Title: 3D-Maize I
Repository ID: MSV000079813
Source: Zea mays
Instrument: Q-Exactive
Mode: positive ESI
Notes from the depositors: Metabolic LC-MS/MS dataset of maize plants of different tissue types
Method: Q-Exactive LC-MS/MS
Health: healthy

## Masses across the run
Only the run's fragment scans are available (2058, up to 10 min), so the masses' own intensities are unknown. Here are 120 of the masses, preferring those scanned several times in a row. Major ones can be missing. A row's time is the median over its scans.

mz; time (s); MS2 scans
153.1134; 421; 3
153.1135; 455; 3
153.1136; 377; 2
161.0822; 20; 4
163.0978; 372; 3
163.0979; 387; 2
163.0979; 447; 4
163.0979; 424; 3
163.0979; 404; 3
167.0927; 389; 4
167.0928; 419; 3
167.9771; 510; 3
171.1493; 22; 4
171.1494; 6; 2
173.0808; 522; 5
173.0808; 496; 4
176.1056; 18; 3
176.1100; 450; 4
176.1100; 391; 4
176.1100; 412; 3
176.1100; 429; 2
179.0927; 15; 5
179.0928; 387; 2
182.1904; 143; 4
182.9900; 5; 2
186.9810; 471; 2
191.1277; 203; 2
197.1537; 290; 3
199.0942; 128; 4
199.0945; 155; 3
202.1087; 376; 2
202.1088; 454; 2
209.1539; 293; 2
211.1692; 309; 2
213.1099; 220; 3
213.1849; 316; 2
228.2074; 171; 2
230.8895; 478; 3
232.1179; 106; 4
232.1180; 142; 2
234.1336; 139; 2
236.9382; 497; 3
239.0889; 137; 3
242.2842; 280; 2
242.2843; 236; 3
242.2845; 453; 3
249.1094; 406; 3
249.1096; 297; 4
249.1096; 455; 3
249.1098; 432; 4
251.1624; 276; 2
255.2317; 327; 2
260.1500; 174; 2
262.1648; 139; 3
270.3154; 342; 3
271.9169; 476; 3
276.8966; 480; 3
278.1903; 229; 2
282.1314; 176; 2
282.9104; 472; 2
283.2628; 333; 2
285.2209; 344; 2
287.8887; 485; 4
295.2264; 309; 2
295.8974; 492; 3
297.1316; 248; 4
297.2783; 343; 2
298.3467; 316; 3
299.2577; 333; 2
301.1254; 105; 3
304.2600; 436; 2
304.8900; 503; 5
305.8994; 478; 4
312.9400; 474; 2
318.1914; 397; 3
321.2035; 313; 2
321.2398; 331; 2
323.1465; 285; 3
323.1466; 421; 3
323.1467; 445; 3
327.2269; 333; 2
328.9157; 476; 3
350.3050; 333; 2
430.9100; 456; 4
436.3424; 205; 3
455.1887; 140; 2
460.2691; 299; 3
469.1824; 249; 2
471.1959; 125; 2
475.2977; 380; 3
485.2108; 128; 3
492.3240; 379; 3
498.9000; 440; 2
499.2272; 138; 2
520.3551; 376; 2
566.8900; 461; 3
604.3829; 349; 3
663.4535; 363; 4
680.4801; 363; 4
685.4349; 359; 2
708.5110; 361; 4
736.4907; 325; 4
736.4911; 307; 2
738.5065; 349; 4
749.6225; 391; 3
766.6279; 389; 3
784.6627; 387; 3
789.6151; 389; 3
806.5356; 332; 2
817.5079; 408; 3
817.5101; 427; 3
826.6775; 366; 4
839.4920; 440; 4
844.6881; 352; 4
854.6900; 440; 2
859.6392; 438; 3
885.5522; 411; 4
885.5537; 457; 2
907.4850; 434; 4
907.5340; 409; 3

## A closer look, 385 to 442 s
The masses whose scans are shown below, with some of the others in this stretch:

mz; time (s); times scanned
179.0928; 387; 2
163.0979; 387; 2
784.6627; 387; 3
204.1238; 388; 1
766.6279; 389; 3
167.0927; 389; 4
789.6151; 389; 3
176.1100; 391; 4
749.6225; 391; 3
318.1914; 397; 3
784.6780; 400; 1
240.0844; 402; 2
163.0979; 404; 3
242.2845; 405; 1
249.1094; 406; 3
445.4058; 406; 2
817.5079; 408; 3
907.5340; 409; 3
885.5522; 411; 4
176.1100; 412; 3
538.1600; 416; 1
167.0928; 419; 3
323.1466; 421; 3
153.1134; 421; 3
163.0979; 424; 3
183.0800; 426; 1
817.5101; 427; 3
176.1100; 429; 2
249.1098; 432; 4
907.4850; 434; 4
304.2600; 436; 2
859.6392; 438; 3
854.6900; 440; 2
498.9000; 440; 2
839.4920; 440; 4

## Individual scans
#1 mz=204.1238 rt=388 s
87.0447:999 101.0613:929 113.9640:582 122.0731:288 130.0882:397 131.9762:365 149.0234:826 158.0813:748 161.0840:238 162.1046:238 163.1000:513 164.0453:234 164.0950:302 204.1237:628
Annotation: Best ion formula, uncertain: C9H18NO4+. Much of the strong signal is not assigned to this ion.

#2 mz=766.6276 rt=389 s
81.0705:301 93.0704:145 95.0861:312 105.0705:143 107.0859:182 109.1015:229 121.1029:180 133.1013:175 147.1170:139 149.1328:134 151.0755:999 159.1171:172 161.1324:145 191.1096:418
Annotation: Fragments with one fitting formula: 159.1171 C12H15+, 149.1328 C11H17+, 147.1170 C11H15+, 133.1013 C10H13+, 109.1015 C8H13+, 107.0859 C8H11+, 105.0705 C8H9+, 95.0861 C7H11+, 93.0704 C7H9+, 81.0705 C6H9+.

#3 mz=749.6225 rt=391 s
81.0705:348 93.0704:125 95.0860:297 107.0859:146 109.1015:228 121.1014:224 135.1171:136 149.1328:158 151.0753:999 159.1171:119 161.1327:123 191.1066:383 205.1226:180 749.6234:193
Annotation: Best ion formula, uncertain: C53H81O2+. Class: Prenol lipids.
Chance of each structure for C53H80O2 [M+H]+: Plastoquinone, CC(C)=CCCC(C)=CCCC(C)=CCCC(C)=CCCC(C)=CCCC(C)=CCCC(C)=CCCC(C)=CCCC(C)=CCC1=CC(=O)C(C)=C(C)C1=O: 0.23; CC(C)=CCCC(C)=CCCC(C)=CCCC(C)=CCCC(C)=CCCC=C(C)CCC(C)=CCCC(C)=CCCC(C)=CCC1=CC(=O)C(C)=C(C)C1=O: 0.04; something else: 0.73
Assigned peaks: 749.6234 C53H81O2+ precursor; 205.1226 C13H17O2+; 191.1066 C12H15O2+; 161.1327 C12H17+; 159.1171 C12H15+; 151.0753 C9H11O2+; 149.1328 C11H17+; 135.1171 C10H15+; 121.1014 C9H13+; 109.1015 C8H13+; 107.0859 C8H11+; 95.0860 C7H11+; 93.0704 C7H9+; 81.0705 C6H9+

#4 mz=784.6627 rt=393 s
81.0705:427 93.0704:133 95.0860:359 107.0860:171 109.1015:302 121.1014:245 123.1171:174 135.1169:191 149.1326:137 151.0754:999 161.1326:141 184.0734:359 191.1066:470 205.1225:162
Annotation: Fragments with one fitting formula: 161.1326 C12H17+, 149.1326 C11H17+, 135.1169 C10H15+, 123.1171 C9H15+, 121.1014 C9H13+, 109.1015 C8H13+, 107.0860 C8H11+, 95.0860 C7H11+, 93.0704 C7H9+, 81.0705 C6H9+.

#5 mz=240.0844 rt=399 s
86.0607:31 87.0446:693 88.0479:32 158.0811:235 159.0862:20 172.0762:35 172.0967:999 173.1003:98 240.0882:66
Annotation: C9H15NNaO5+; most likely C9H15NO5 as [M+Na]+. No structure assigned. Class: Carboxylic acids and derivatives. This ion alone may not settle the call.
Assigned peaks: 172.0967 C8H14NO3+ loss of CHNaO2; 158.0811 C7H12NO3+ loss of C2H3NaO2; 87.0446 C4H7O2+ loss of C5H8NNaO3

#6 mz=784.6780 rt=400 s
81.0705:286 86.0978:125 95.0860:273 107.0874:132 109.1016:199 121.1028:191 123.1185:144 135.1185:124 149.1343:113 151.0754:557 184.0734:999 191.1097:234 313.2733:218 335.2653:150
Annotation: Fragments with one fitting formula: 109.1016 C8H13+, 95.0860 C7H11+, 81.0705 C6H9+.

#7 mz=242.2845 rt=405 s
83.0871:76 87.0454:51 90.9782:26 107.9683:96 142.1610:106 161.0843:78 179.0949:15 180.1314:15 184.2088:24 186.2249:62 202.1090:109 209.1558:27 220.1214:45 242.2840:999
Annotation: Best ion formula, uncertain: C16H36N+.

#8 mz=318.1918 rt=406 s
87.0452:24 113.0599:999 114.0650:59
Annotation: C15H28NO6+; most likely C15H24O6 as [M+NH4]+. No structure assigned.
Chance of each structure for C15H24O6 [M+NH4]+: 2-[2-(2-prop-2-enoyloxypropoxy)propoxy]propyl prop-2-enoate, C=CC(=O)OCC(C)OCC(C)OCC(C)OC(=O)C=C: 0.08; C=C(C)C(=O)OCCOCCCOCCOC(=O)C(=C)C: 0.04; something else: 0.88
Assigned peaks: 113.0599 C6H9O2+

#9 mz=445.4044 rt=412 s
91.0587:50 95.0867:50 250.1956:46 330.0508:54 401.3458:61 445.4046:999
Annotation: Best ion formula, uncertain: C30H53O2+. A better scan would help confirm this.

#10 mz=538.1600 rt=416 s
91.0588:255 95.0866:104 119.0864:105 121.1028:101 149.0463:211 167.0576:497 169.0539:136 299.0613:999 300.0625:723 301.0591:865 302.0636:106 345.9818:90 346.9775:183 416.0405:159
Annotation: Fragments with one fitting formula: 149.0463 C6H5N4O+, 119.0864 C9H11+.

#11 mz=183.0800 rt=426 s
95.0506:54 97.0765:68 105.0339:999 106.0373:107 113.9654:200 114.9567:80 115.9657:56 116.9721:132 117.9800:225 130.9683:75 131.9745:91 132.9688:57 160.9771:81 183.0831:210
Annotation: [M+H]+ of C13H10O, probably Benzophenone, O=C(c1ccccc1)c1ccccc1.
Chance of each structure for C13H10O [M+H]+: Benzophenone, O=C(c1ccccc1)c1ccccc1: 0.75; something else: 0.25
Assigned peaks: 183.0831 C13H11O+ precursor; 105.0339 C7H5O+ benzoyl

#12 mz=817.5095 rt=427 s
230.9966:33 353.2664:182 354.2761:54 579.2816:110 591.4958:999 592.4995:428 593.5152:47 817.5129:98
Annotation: Probably SQDG 32:0, C41H78O12S, as [M+Na]+. This ion alone may not settle the call.
Assigned peaks: 817.5129 C41H78NaO12S+ precursor; 579.2816 C25H48NaO11S+; 353.2664 C19H38NaO4+

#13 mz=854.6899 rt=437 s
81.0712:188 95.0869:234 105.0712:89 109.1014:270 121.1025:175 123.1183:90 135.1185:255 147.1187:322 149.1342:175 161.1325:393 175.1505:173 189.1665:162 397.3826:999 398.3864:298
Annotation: Fragments with one fitting formula: 161.1325 C12H17+, 109.1014 C8H13+.

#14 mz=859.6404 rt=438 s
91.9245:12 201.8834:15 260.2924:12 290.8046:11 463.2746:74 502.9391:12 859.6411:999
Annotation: Best ion formula, uncertain: C53H88NaO7+. This ion alone may not settle the call.

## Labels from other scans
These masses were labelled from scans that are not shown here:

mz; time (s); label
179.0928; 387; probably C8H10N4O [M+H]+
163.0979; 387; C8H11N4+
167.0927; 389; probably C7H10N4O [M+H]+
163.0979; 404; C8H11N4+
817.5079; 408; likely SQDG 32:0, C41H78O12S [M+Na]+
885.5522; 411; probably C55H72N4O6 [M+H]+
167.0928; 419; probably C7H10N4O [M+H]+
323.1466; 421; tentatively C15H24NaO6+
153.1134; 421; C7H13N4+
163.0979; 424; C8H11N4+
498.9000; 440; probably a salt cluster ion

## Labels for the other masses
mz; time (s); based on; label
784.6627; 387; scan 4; unassigned
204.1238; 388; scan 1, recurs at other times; tentatively C9H18NO4+ (the spectrum may be mixed) (perhaps background, or a peak's tail)
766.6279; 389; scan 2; unassigned
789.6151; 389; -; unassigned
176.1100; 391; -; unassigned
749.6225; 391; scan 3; tentatively C53H81O2+
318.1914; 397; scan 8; probably C15H24O6 [M+NH4]+
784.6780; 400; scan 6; unassigned
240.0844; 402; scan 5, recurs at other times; probably C9H15NO5 [M+Na]+ (perhaps background, or a peak's tail)
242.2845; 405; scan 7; tentatively C16H36N+
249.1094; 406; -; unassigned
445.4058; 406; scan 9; tentatively C30H53O2+
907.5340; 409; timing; probably [M+Na]+ of the molecule that gives 885.5522 (C55H72N4O6)
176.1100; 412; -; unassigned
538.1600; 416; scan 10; unassigned
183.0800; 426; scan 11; likely Benzophenone, C13H10O [M+H]+, usually a lab contaminant
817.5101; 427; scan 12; likely SQDG 32:0, C41H78O12S [M+Na]+
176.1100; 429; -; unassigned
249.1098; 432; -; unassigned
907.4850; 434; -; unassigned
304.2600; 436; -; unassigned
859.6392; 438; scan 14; tentatively C53H88NaO7+
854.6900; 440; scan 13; unassigned
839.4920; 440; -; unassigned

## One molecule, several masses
- At 411 s, 2 masses probably come from one molecule, C55H72N4O6: 885.5522 [M+H]+ and 907.5340 [M+Na]+.